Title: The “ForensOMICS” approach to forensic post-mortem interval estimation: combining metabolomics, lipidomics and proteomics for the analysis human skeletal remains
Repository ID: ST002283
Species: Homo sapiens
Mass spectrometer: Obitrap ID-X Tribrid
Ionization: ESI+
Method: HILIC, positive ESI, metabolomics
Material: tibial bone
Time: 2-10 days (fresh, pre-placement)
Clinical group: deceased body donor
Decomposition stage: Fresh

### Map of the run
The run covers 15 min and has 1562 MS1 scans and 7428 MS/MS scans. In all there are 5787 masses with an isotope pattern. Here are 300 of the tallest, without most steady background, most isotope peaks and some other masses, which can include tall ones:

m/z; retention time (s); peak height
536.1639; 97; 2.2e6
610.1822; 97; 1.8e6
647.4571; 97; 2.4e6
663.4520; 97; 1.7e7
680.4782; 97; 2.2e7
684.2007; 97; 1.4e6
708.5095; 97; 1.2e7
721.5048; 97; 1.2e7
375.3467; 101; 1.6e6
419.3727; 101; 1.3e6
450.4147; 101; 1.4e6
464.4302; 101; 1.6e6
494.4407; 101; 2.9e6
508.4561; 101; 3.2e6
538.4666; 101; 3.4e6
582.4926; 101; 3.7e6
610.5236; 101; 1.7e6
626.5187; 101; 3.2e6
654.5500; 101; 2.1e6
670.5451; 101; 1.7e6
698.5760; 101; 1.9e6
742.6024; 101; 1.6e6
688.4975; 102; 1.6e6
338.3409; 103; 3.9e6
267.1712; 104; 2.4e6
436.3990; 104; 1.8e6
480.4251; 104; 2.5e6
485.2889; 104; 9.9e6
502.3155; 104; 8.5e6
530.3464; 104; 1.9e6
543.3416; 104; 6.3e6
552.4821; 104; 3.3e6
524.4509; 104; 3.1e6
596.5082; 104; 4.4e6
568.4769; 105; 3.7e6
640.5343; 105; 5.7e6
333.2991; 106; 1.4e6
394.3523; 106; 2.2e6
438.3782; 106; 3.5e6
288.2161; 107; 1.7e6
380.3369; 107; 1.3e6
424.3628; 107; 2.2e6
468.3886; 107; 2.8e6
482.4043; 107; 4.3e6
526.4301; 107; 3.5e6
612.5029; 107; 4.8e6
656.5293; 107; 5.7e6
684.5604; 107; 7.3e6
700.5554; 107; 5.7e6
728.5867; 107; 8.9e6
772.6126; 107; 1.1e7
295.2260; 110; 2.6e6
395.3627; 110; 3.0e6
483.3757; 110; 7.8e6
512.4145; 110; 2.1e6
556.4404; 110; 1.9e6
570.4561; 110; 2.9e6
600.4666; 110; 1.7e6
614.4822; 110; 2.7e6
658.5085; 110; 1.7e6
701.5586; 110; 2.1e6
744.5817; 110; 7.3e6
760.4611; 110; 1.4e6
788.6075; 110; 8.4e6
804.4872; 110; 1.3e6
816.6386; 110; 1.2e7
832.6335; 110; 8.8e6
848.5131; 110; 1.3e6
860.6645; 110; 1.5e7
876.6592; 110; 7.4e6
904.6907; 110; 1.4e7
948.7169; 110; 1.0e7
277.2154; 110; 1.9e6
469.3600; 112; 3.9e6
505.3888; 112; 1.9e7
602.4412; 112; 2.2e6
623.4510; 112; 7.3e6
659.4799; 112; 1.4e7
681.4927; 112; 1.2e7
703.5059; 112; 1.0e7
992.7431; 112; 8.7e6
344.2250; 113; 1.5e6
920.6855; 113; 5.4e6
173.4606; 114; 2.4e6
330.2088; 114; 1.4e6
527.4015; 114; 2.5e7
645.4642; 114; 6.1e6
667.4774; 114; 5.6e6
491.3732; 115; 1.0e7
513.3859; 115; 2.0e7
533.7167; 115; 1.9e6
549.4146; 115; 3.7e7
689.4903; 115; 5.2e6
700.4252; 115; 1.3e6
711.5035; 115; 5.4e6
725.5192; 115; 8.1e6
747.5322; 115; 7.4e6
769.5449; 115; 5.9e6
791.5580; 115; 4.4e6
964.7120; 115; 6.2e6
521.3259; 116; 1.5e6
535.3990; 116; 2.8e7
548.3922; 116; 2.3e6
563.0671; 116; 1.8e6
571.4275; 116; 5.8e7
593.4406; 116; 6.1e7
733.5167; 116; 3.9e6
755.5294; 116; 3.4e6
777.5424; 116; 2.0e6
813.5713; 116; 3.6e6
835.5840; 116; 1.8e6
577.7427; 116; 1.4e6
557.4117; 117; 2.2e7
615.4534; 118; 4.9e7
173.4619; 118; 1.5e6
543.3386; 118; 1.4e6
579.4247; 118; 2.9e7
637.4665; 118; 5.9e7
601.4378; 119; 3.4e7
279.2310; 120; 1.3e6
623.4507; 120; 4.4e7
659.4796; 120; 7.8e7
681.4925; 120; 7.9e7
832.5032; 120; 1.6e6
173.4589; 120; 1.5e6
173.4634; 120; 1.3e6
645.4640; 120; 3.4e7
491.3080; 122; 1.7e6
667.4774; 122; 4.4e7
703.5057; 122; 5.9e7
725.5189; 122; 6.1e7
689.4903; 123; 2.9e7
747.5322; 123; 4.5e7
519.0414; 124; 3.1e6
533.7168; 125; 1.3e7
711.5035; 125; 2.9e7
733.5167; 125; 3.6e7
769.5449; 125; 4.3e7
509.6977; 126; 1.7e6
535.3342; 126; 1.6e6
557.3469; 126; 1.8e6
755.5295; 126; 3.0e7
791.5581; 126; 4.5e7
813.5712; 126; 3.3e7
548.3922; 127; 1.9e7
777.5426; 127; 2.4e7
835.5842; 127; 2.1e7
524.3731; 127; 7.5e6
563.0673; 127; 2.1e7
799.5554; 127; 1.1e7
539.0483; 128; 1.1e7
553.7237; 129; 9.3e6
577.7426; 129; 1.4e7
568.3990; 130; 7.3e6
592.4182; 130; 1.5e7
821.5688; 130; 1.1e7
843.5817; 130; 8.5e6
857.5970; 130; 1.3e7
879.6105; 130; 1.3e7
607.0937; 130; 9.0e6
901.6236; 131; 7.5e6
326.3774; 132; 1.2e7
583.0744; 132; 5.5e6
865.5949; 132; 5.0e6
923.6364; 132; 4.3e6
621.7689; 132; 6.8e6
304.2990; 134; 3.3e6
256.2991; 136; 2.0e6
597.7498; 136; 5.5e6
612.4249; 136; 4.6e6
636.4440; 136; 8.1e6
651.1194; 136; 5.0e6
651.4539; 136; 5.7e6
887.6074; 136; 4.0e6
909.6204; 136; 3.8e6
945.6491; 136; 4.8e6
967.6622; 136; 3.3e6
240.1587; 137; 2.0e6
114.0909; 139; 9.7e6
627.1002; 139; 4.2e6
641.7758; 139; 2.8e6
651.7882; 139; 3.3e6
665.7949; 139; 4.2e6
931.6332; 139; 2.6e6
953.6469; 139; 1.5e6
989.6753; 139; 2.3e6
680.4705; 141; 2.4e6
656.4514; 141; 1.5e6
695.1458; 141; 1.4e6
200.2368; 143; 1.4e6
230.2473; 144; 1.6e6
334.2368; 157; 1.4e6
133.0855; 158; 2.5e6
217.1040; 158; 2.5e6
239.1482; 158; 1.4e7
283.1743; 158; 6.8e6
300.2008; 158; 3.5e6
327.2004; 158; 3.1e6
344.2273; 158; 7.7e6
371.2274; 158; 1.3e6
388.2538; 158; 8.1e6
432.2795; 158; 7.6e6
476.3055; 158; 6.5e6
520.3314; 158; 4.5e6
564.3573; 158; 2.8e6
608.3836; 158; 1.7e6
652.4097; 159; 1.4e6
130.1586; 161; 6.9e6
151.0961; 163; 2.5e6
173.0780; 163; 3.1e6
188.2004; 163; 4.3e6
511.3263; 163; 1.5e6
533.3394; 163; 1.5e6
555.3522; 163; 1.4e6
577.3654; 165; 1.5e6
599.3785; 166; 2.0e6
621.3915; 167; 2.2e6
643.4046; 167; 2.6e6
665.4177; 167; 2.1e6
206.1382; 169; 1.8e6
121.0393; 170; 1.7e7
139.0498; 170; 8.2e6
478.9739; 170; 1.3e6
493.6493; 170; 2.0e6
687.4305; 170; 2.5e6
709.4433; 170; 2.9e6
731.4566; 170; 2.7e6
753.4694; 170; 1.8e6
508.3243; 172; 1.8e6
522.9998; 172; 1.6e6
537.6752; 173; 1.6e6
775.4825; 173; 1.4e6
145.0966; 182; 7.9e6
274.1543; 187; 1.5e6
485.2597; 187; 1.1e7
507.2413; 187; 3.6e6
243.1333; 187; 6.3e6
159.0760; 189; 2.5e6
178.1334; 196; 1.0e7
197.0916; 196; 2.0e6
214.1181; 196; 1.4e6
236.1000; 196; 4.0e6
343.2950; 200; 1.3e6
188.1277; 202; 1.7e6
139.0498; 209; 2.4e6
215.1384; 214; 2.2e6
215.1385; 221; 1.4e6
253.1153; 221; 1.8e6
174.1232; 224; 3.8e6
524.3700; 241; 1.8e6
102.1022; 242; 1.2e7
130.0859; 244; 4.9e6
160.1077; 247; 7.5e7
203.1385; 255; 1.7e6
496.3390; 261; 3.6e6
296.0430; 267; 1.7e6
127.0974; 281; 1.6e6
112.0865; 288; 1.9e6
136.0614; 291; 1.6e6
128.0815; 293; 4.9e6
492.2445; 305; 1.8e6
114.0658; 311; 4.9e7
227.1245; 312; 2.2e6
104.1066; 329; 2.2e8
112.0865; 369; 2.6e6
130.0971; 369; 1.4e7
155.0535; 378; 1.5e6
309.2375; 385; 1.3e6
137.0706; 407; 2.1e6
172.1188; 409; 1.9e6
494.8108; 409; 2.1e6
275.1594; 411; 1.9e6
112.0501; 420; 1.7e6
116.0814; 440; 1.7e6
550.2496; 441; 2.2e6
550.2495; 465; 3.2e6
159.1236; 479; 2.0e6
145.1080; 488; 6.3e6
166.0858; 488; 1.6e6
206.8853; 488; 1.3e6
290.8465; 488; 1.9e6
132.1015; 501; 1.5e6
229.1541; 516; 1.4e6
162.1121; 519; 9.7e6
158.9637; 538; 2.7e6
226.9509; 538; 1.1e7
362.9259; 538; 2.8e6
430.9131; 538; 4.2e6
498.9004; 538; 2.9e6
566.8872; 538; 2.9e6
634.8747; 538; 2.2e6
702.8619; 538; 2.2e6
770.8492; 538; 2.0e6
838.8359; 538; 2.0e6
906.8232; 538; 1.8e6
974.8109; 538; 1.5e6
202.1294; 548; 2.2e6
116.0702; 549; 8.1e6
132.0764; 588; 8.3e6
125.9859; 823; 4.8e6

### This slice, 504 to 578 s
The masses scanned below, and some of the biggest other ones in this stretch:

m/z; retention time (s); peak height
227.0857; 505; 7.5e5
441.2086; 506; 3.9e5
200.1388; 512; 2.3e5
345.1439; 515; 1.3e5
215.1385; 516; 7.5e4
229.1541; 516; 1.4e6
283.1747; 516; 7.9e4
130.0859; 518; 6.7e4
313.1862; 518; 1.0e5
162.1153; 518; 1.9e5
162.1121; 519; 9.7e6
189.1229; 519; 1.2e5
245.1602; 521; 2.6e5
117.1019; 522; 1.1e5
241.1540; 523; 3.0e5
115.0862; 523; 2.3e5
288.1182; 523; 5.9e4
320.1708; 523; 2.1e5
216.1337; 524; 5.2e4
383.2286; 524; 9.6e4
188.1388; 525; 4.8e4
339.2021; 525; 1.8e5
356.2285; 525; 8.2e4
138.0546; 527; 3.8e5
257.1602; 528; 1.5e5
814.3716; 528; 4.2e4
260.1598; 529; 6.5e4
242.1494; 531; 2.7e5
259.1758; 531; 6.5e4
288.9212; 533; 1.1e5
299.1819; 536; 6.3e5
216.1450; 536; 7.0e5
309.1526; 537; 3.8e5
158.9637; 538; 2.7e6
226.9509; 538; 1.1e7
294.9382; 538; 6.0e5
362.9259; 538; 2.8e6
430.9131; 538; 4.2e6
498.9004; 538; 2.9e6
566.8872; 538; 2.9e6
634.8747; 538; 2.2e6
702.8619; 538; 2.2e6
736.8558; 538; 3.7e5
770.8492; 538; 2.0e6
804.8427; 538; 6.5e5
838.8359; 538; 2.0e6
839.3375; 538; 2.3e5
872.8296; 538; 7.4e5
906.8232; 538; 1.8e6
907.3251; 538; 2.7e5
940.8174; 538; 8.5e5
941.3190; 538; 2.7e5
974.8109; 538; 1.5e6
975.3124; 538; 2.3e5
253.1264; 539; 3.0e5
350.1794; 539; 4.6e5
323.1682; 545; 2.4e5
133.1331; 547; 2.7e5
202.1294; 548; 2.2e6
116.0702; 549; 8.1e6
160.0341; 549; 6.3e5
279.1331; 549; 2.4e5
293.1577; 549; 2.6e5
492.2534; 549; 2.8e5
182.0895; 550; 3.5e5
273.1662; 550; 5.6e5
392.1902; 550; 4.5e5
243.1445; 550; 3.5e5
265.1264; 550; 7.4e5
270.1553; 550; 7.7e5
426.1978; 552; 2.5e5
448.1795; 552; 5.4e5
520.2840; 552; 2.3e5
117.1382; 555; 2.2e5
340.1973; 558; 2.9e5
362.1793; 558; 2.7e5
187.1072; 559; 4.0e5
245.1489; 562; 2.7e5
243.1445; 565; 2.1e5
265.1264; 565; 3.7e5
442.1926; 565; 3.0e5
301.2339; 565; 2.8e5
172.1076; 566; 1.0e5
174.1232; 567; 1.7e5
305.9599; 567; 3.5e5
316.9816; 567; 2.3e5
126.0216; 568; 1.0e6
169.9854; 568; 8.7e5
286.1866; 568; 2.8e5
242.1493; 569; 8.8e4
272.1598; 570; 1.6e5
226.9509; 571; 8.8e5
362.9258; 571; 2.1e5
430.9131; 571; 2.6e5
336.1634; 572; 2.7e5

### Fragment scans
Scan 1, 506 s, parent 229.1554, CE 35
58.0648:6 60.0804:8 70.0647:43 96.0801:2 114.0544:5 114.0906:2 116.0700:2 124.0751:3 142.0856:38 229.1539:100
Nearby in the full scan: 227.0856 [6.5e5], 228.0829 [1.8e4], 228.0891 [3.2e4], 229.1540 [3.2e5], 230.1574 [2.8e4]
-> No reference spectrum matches. No formula scored well.

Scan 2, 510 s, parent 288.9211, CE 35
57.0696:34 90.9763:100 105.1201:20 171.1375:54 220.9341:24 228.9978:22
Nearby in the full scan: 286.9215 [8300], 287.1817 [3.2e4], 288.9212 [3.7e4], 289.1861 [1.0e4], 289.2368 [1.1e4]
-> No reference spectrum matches. No formula scored well.

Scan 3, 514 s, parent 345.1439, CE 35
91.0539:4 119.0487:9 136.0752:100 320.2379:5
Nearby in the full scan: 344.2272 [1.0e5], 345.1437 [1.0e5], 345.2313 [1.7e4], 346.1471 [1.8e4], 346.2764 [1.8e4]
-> [M+H]+ of C18H20N2O5; a weak lead is Tyr-Tyr, NC(Cc1ccc(O)cc1)C(=O)NC(Cc1ccc(O)cc1)C(=O)O or something close to it. Estimated probability 0.57. Likely class: Carboxylic acids and derivatives.
Peak assignments:
- 136.0752: C8H10NO+
- 119.0487: C8H7O+
- 91.0539: C7H7+

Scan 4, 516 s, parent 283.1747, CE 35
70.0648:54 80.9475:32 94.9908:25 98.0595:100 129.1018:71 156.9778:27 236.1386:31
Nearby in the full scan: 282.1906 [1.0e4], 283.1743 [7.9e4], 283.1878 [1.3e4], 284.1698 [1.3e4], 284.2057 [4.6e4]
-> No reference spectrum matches. No formula scored well.

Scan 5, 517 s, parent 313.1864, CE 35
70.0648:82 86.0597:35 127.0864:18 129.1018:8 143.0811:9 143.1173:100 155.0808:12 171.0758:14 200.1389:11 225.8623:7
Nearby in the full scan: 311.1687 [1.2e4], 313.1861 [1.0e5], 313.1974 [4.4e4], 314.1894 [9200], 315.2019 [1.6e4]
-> C14H25N4O4+; most likely C14H24N4O4 as [M+H]+. No structure assigned. Estimated probability 0.99. Likely class: Carboxylic acids and derivatives.
Peak assignments:
- 200.1389: C9H18N3O2+
- 171.0758: C7H11N2O3+
- 155.0808: C7H11N2O2+
- 143.1173: C7H15N2O+
- 143.0811: C6H11N2O2+
- 129.1018: C6H13N2O+
- 127.0864: C6H11N2O+
- 86.0597: C4H8NO+
- 70.0648: C4H8N+

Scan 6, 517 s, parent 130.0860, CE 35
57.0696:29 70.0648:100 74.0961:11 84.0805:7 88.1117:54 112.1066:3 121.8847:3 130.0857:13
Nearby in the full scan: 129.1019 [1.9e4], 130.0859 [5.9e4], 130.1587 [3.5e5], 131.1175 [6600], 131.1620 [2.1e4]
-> C6H12NO2+; most likely C6H11NO2 as [M+H]+. No structure assigned. Estimated probability 0.94.
Peak assignments:
- 130.0857: precursor
- 84.0805: C5H10N+
- 74.0961: C4H12N+
- 70.0648: C4H8N+
- 57.0696: C4H9+

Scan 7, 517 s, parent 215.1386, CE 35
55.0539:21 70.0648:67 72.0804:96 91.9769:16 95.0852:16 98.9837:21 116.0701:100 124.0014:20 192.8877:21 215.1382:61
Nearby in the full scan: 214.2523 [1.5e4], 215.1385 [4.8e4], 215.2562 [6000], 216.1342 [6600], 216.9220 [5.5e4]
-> [M+H]+ of C10H18N2O3; probably Valylproline, CC(C)C(N)C(=O)N1CCCC1C(=O)O or a near isomer. Estimated probability 0.73. Likely class: Carboxylic acids and derivatives.
Peak assignments:
- 215.1382: precursor
- 116.0701: C5H10NO2+
- 95.0852: C7H11+
- 72.0804: C4H10N+
- 70.0648: C4H8N+
- 55.0539: C4H7+

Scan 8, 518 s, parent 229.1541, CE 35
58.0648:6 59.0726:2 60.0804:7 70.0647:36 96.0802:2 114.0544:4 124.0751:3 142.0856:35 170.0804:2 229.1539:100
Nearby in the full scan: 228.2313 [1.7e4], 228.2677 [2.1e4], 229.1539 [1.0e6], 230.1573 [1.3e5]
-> Likely Tmap, CC(C(=O)N1CCCC1C(=O)[O-])[N+](C)(C)C (C11H21N2O3, [M]+). Estimated probability 0.70. Likely class: Carboxylic acids and derivatives.
Peak assignments:
- 229.1539: precursor
- 170.0804: C8H12NO3+
- 142.0856: C7H12NO2+
- 124.0751: C7H10NO+
- 114.0544: C5H8NO2+
- 96.0802: C6H10N+
- 70.0647: C4H8N+ pyrrolinium (proline/pyrrolidine immonium)
- 60.0804: C3H10N+ protonated trimethylamine
- 58.0648: C3H8N+
Candidates for C11H20N2O3 [M]+, with the chance of each:
- Tmap, CC(C(=O)N1CCCC1C(=O)[O-])[N+](C)(C)C (0.70)
- other (0.30)

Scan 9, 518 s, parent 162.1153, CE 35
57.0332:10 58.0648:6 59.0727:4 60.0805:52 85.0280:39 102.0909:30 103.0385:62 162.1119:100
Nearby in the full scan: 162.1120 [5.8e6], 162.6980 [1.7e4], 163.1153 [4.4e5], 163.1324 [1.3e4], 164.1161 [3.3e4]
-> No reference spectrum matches. No formula scored well. The spectrum may be mixed.

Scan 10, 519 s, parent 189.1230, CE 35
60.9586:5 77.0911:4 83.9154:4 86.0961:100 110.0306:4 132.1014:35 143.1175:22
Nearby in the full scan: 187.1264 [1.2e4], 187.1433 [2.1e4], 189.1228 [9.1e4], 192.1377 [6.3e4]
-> C8H17N2O3+; most likely C8H16N2O3 as [M+H]+. No structure assigned. Estimated probability 0.97. Likely class: Carboxylic acids and derivatives.
Peak assignments:
- 143.1175: C7H15N2O+
- 132.1014: C6H14NO2+
- 86.0961: C5H12N+
Candidates for C8H16N2O3 [M+H]+, with the chance of each:
- Gly-Ile, CCC(C)C(NC(=O)CN)C(=O)O (0.15)
- Gly-Leu, CC(C)CC(NC(=O)CN)C(=O)O (0.12)
- other (0.73)

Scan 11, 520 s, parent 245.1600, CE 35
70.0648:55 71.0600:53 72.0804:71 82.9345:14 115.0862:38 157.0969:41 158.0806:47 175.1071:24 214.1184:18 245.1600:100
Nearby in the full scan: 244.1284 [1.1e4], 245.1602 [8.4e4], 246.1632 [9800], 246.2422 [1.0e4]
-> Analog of Symmetric dimethylarginine (CN=C(NC)NCCCC(N)C(=O)O); mass difference +42.0106, +C2H2O. Likely C10H20N4O3, observed as [M+H]+. The formula is firmer than the structure.
Peak assignments:
- 245.1600: precursor
- 214.1184: C9H16N3O3+
- 175.1071: C7H15N2O3+
- 158.0806: C7H12NO3+
- 157.0969: C7H13N2O2+
- 115.0862: C5H11N2O+
- 72.0804: C4H10N+
- 71.0600: C3H7N2+
- 70.0648: C4H8N+

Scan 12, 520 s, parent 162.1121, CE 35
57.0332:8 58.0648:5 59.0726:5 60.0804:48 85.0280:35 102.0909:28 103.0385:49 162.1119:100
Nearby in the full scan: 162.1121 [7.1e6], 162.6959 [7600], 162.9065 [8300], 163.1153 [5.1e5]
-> Ion formula C7H16NO3+; adduct and structure open. Estimated probability 1.00. Likely class: Organonitrogen compounds.
Peak assignments:
- 162.1119: precursor
- 103.0385: C4H7O3+
- 102.0909: C5H12NO+
- 85.0280: C4H5O2+
- 60.0804: C3H10N+
- 58.0648: C3H8N+
- 57.0332: C3H5O+

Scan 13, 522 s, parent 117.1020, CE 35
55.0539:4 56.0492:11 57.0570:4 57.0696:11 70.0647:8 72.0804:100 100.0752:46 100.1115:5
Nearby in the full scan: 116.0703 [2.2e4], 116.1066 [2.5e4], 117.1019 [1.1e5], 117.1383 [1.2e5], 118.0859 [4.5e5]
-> Ion formula C5H13N2O+; adduct and structure open. Estimated probability 1.00.
Peak assignments:
- 100.0752: C5H10NO+
- 72.0804: C4H10N+
- 70.0647: C4H8N+
- 57.0696: C4H9+
- 56.0492: C3H6N+
Candidates for C5H12N2O [M+H]+, with the chance of each:
- N-(4-aminobutyl)formamide, NCCCCNC=O (in silico) (0.13)
- other (0.87)

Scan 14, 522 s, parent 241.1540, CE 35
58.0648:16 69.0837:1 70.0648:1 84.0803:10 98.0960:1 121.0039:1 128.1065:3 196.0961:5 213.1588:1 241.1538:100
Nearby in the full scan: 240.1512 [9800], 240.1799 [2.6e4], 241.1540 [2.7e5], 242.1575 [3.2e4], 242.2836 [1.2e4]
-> Ion formula C12H21N2O3+; adduct and structure open. Estimated probability 1.00. Likely class: Carboxylic acids and derivatives.
Peak assignments:
- 241.1538: precursor
- 213.1588: C11H21N2O2+
- 196.0961: C10H14NO3+
- 128.1065: C7H14NO+
- 98.0960: C6H12N+
- 84.0803: C5H10N+
- 70.0648: C4H8N+
- 58.0648: C3H8N+

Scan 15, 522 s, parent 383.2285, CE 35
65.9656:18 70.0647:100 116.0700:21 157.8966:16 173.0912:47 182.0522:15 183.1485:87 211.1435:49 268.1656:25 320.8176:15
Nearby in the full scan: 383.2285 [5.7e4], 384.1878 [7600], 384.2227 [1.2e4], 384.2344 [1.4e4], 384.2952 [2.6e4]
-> C18H31N4O5+; most likely C18H30N4O5 as [M+H]+. No structure assigned. Estimated probability 0.92. Likely class: Polypeptides.
Peak assignments:
- 268.1656: C15H24O4+•
- 211.1435: C11H19N2O2+
- 183.1485: C10H19N2O+
- 173.0912: C7H13N2O3+
- 116.0700: C5H10NO2+
- 70.0647: C4H8N+
Candidates for C18H30N4O5 [M+H]+, with the chance of each:
- CCC(C)C(NC(=O)C1CCCN1)C(=O)NCC(=O)N1CCCC1C(=O)O (in silico) (0.07)
- CC(C)CC(NC(=O)C1CCCN1)C(=O)NCC(=O)N1CCCC1C(=O)O (in silico) (0.06)
- other (0.87)

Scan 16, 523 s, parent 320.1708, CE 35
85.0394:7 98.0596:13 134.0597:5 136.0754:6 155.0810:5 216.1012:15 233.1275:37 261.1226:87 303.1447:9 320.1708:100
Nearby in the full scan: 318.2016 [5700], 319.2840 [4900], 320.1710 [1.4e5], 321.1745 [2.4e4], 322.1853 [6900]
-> C15H22N5O3+; most likely C15H21N5O3 as [M+H]+. No structure assigned. Estimated probability 0.98.
Peak assignments:
- 320.1708: precursor
- 303.1447: C15H19N4O3+
- 261.1226: C14H17N2O3+
- 233.1275: C13H17N2O2+
- 216.1012: C13H14NO2+
- 155.0810: C7H11N2O2+
- 136.0754: C8H10NO+
- 134.0597: C8H8NO+
- 98.0596: C5H8NO+
- 85.0394: C3H5N2O+
Candidates for C15H21N5O3 [M+H]+, with the chance of each:
- N=C(N)NCCCC1NC(=O)C(Cc2ccc(O)cc2)NC1=O (0.45)
- other (0.55)

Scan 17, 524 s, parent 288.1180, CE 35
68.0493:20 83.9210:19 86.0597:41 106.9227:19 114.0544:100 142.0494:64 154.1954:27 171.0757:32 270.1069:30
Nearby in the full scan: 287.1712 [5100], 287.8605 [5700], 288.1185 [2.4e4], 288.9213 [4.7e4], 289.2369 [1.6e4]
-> C11H18N3O6+; most likely C11H17N3O6 as [M+H]+. No structure assigned. Estimated probability 0.80. Likely class: Carboxylic acids and derivatives.
Peak assignments:
- 270.1069: C11H16N3O5+
- 171.0757: C7H11N2O3+
- 142.0494: C6H8NO3+
- 114.0544: C5H8NO2+
- 86.0597: C4H8NO+
- 68.0493: C4H6N+

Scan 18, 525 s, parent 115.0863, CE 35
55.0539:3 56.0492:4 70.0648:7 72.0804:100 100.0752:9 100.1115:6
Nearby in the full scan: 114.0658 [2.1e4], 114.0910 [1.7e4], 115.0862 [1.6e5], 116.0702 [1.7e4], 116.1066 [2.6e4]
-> Ion formula C5H11N2O+; adduct and structure open. Estimated probability 1.00.
Peak assignments:
- 72.0804: C4H10N+
- 70.0648: C4H8N+

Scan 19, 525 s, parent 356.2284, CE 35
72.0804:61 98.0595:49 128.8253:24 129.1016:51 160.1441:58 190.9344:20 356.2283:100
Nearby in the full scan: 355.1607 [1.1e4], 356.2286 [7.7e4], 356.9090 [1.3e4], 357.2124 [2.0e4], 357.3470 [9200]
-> Ion formula C16H30N5O4+; adduct and structure open. Another ion of the same compound would help confirm this. Estimated probability 0.92.
Peak assignments:
- 356.2283: precursor
- 160.1441: C7H18N3O+
- 129.1016: C6H13N2O+
- 98.0595: C5H8NO+
- 72.0804: C4H10N+

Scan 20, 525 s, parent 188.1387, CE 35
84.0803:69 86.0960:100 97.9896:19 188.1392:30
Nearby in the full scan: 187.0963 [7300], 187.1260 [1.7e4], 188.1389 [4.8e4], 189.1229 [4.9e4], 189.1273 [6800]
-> Ion formula C8H18N3O2+; adduct and structure open. Estimated probability 0.92. Likely class: Carboxylic acids and derivatives.
Peak assignments:
- 188.1392: precursor
- 86.0960: C5H12N+
- 84.0803: C5H10N+
Candidates, with the chance of each:
- CC(=O)NCCCCCNC(N)=O as [M+H]+ (in silico) (0.10)
- 2-methyl-5-propan-2-yl-2,5-dihydropyrazine-3,6-diol, CC1N=C(O)C(C(C)C)N=C1O as [M+NH4]+ (0.04)
- other (0.86)

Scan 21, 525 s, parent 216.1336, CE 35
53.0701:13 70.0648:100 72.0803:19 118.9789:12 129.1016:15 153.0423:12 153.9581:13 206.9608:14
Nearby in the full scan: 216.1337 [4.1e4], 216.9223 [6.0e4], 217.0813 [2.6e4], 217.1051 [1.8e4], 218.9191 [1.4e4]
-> Ion formula C9H18N3O3+; adduct and structure open. Estimated probability 0.97. Likely class: Carboxylic acids and derivatives.
Peak assignments:
- 129.1016: C6H13N2O+
- 72.0803: C4H10N+
- 70.0648: C4H8N+

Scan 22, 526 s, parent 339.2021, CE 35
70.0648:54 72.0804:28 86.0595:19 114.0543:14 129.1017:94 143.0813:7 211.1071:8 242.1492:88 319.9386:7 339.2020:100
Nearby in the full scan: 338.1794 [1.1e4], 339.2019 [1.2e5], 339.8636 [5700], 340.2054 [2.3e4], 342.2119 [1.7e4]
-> C16H27N4O4+; most likely C16H26N4O4 as [M+H]+. No structure assigned. Estimated probability 0.92. Likely class: Carboxylic acids and derivatives.
Peak assignments:
- 339.2020: precursor
- 242.1492: C11H20N3O3+
- 211.1071: C10H15N2O3+
- 143.0813: C6H11N2O2+
- 129.1017: C6H13N2O+
- 114.0543: C5H8NO2+
- 86.0595: C4H8NO+
- 72.0804: C4H10N+
- 70.0648: C4H8N+

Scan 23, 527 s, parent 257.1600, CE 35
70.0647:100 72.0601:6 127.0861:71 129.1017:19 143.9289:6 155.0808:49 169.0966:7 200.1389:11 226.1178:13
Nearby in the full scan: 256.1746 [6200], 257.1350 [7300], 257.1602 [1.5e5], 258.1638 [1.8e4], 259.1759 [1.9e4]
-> C11H21N4O3+; most likely C11H20N4O3 as [M+H]+. No structure assigned. Estimated probability 0.99.
Peak assignments:
- 226.1178: C10H16N3O3+
- 200.1389: C9H18N3O2+
- 169.0966: C8H13N2O2+
- 155.0808: C7H11N2O2+
- 129.1017: C6H13N2O+
- 127.0861: C6H11N2O+
- 70.0647: C4H8N+
Candidates for C11H20N4O3 [M+H]+, with the chance of each:
- CNC(=O)C(C)NC(=O)C1CCCN1C(=O)CN (in silico) (0.10)
- other (0.90)

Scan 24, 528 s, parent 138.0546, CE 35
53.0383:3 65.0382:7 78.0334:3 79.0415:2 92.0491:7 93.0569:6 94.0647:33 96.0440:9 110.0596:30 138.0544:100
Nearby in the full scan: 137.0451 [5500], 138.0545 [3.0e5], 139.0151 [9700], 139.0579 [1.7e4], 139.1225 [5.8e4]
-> Ion formula C7H8NO2+; adduct and structure open. Estimated probability 1.00. Likely class: Pyridines and derivatives.
Peak assignments:
- 138.0544: precursor
- 110.0596: C6H8NO+
- 96.0440: C5H6NO+
- 94.0647: C6H8N+
- 93.0569: C6H7N+•
- 92.0491: C6H6N+
- 78.0334: C5H4N+
- 65.0382: C5H5+
- 53.0383: C4H5+

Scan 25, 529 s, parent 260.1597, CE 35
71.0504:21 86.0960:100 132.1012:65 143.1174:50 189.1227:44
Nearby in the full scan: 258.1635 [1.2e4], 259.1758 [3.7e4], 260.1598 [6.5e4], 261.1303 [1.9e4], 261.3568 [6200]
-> C11H22N3O4+; most likely C11H21N3O4 as [M+H]+. No structure assigned. Estimated probability 1.00.
Peak assignments:
- 189.1227: C8H17N2O3+
- 143.1174: C7H15N2O+
- 132.1012: C6H14NO2+
- 86.0960: C5H12N+

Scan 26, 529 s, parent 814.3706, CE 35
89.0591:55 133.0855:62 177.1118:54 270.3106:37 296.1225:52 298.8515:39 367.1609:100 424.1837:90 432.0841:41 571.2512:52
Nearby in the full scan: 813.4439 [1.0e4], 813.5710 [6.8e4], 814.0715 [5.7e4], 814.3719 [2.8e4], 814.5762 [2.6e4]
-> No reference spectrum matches. No formula scored well. The spectrum may be mixed.

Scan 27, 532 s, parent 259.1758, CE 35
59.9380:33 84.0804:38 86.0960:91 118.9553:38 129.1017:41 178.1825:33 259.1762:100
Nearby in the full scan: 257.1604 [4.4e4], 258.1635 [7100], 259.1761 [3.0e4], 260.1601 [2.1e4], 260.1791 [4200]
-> Ion formula C11H23N4O3+; adduct and structure open. Another ion of the same compound would help confirm this. Estimated probability 0.98.
Peak assignments:
- 259.1762: precursor
- 129.1017: C6H13N2O+
- 86.0960: C5H12N+
- 84.0804: C5H10N+

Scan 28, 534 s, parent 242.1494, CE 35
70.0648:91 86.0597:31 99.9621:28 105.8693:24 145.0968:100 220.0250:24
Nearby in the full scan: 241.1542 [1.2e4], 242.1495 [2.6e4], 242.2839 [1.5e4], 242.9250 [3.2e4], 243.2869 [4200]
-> C11H20N3O3+; most likely C11H19N3O3 as [M+H]+. No structure assigned. Estimated probability 0.97. Likely class: Carboxylic acids and derivatives.
Peak assignments:
- 145.0968: C6H13N2O2+
- 86.0597: C4H8NO+
- 70.0648: C4H8N+

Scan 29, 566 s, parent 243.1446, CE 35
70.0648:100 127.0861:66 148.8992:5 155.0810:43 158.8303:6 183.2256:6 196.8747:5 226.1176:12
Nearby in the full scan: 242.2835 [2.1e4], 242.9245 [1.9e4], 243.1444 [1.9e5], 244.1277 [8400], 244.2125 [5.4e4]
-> C10H19N4O3+; most likely C10H18N4O3 as [M+H]+. No structure assigned. Estimated probability 1.00.
Peak assignments:
- 226.1176: C10H16N3O3+
- 155.0810: C7H11N2O2+
- 127.0861: C6H11N2O+
- 70.0648: C4H8N+
Candidates for C10H18N4O3 [M+H]+, with the chance of each:
- CC(NC(=O)C1CCCN1C(=O)CN)C(N)=O (in silico) (0.23)
- other (0.77)

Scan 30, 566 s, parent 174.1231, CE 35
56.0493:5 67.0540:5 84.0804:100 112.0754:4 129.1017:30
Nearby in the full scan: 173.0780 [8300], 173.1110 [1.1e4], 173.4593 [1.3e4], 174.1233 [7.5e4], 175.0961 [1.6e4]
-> C7H16N3O2+; most likely C7H15N3O2 as [M+H]+. No structure assigned. Estimated probability 0.98. Likely class: Carboxylic acids and derivatives.
Peak assignments:
- 129.1017: C6H13N2O+
- 112.0754: C6H10NO+
- 84.0804: C5H10N+
- 67.0540: C5H7+
- 56.0493: C3H6N+

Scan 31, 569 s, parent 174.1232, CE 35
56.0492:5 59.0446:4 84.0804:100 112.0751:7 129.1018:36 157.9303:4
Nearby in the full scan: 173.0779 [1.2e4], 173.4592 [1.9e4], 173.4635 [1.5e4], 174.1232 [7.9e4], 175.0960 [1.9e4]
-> C7H16N3O2+; most likely C7H15N3O2 as [M+H]+. No structure assigned. Estimated probability 0.98. Likely class: Carboxylic acids and derivatives.
Peak assignments:
- 129.1018: C6H13N2O+
- 112.0751: C6H10NO+
- 84.0804: C5H10N+
- 56.0492: C3H6N+

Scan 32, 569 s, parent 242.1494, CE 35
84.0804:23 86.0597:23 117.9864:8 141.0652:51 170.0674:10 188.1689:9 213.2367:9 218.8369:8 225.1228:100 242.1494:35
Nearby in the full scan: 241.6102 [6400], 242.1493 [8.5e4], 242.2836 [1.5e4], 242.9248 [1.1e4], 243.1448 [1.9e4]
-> C11H20N3O3+; most likely C11H19N3O3 as [M+H]+. No structure assigned. Estimated probability 0.85. Likely class: Carboxylic acids and derivatives.
Peak assignments:
- 242.1494: precursor
- 225.1228: C11H17N2O3+
- 141.0652: C6H9N2O2+
- 86.0597: C4H8NO+
- 84.0804: C5H10N+
Candidates for C11H19N3O3 [M+H]+, with the chance of each:
- NCCCCC1NC(=O)C2CC(O)CN2C1=O (in silico) (0.12)
- other (0.88)

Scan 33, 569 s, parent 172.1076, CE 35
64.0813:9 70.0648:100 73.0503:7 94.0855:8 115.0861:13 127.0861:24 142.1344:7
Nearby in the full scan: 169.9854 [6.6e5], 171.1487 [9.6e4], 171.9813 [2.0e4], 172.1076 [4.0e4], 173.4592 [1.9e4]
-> C7H14N3O2+; most likely C7H13N3O2 as [M+H]+. No structure assigned. Estimated probability 0.98. Likely class: Carboxylic acids and derivatives.
Peak assignments:
- 127.0861: C6H11N2O+
- 115.0861: C5H11N2O+
- 70.0648: C4H8N+
Candidates for C7H13N3O2 [M+H]+, with the chance of each:
- 1-(2-aminoacetyl)pyrrolidine-2-carboxamide, NCC(=O)N1CCCC1C(N)=O (0.25)
- N-(2-aminoacetyl)pyrrolidine-2-carboxamide, NCC(=O)NC(=O)C1CCCN1 (0.03)
- other (0.72)

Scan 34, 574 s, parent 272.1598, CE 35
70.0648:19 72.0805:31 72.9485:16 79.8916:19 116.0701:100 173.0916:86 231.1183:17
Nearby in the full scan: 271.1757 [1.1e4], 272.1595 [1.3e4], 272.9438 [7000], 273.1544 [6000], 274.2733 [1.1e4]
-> C12H22N3O4+; most likely C12H21N3O4 as [M+H]+. No structure assigned. Estimated probability 0.90.
Peak assignments:
- 173.0916: C7H13N2O3+
- 116.0701: C5H10NO2+
- 72.0805: C4H10N+
- 70.0648: C4H8N+
Candidates for C12H21N3O4 [M+H]+, with the chance of each:
- Val-Gly-Pro, CC(C)C(N)C(=O)NCC(=O)N1CCCC1C(=O)O (0.17)
- Gly-Val-Pro, CC(C)C(NC(=O)CN)C(=O)N1CCCC1C(=O)O (0.07)
- other (0.76)

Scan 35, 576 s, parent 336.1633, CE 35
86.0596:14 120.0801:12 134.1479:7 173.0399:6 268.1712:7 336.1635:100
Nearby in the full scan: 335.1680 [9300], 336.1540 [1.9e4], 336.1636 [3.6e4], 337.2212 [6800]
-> C13H23N5NaO4+; most likely C13H23N5O4 as [M+Na]+. No structure assigned. Another ion of the same compound would help confirm this. Estimated probability 0.92.
Peak assignments:
- 336.1635: precursor
- 120.0801: C8H10N+
- 86.0596: C4H8NO+

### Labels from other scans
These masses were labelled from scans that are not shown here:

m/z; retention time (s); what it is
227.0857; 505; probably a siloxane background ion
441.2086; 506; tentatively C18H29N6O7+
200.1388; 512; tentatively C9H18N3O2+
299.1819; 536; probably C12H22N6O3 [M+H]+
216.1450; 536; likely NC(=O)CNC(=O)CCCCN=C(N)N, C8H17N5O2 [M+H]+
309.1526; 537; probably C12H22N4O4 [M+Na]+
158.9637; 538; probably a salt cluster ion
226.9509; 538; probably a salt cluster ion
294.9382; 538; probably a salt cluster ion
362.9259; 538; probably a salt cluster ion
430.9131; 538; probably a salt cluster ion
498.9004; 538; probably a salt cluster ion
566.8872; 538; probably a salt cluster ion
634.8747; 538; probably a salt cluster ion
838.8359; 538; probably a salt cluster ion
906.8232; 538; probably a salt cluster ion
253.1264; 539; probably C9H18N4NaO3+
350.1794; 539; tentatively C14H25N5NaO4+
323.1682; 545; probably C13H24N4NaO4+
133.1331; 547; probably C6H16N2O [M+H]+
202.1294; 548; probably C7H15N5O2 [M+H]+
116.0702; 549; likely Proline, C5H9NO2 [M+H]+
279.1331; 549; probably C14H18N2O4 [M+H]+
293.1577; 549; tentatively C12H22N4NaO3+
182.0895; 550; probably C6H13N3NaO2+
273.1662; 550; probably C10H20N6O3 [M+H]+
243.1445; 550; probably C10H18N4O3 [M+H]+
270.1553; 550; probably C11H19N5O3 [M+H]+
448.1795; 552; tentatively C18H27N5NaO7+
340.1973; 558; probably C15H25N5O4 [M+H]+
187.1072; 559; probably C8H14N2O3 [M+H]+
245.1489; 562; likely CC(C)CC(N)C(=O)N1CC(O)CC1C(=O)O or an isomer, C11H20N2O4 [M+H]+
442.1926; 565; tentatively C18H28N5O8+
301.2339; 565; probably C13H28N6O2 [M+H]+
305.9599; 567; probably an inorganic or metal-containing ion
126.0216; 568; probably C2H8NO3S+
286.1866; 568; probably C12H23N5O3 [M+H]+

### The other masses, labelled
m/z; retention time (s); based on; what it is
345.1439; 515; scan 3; tentatively Tyr-Tyr or an isomer, C18H20N2O5 [M+H]+
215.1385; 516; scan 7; likely Valylproline or an isomer, C10H18N2O3 [M+H]+
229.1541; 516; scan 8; likely Tmap, C11H21N2O3 [M]+
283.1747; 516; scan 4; unassigned
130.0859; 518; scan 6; probably C6H11NO2 [M+H]+
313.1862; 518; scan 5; probably C14H24N4O4 [M+H]+
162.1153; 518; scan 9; unassigned
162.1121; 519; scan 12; C7H16NO3+
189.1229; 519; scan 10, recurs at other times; probably C8H16N2O3 [M+H]+ (perhaps background, or a peak's tail)
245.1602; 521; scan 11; probably C10H20N4O3 [M+H]+
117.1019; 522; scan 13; C5H13N2O+
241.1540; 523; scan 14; C12H21N2O3+
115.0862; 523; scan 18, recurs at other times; C5H11N2O+ (perhaps background, or a peak's tail)
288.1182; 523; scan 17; probably C11H17N3O6 [M+H]+
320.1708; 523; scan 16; probably C15H21N5O3 [M+H]+
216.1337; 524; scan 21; C9H18N3O3+
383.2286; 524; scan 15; probably C18H30N4O5 [M+H]+
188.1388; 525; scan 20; C8H18N3O2+
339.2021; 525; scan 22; probably C16H26N4O4 [M+H]+
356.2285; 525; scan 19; probably C16H30N5O4+
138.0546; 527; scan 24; C7H8NO2+
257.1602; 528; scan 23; probably C11H20N4O3 [M+H]+
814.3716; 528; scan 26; unassigned
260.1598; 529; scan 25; probably C11H21N3O4 [M+H]+
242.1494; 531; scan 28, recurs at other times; probably C11H19N3O3 [M+H]+ (perhaps background, or a peak's tail)
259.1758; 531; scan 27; probably C11H23N4O3+
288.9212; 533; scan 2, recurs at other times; unassigned (perhaps background, or a peak's tail)
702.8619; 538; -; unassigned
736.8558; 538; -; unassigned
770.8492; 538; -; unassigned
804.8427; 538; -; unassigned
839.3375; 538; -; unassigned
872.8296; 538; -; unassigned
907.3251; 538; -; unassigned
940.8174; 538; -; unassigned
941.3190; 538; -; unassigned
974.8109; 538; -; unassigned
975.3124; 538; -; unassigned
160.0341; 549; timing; probably [M+2Na-H]+ of the molecule that gives 116.0702 (likely Proline)
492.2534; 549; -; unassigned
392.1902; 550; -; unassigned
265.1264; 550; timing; probably [M+Na]+ of the molecule that gives 243.1445 (C10H18N4O3)
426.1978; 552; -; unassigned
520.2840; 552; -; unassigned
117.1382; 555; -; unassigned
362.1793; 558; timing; probably [M+Na]+ of the molecule that gives 340.1973 (C15H25N5O4)
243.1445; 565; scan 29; probably C10H18N4O3 [M+H]+
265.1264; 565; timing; probably [M+Na]+ of the molecule that gives 243.1445 (C10H18N4O3)
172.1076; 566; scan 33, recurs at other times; probably C7H13N3O2 [M+H]+ (perhaps background, or a peak's tail)
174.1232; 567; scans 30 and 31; probably C7H15N3O2 [M+H]+
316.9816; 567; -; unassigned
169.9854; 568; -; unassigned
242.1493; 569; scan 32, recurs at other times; probably C11H19N3O3 [M+H]+ (perhaps background, or a peak's tail)
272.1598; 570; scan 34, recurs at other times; probably C12H21N3O4 [M+H]+ (perhaps background, or a peak's tail)
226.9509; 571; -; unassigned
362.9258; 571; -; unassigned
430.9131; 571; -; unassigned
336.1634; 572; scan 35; probably C13H23N5O4 [M+Na]+

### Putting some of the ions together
- At 549 s, 2 masses probably come from one molecule, likely Proline (C5H9NO2): 116.0702 [M+H]+ and 160.0341 [M+2Na-H]+.
- At 550 s, 2 masses probably come from one molecule, C10H18N4O3: 243.1445 [M+H]+ and 265.1264 [M+Na]+.
- At 558 s, 2 masses probably come from one molecule, C15H25N5O4: 340.1973 [M+H]+ and 362.1793 [M+Na]+.
- At 565 s, 2 masses probably come from one molecule, C10H18N4O3: 243.1445 [M+H]+ and 265.1264 [M+Na]+.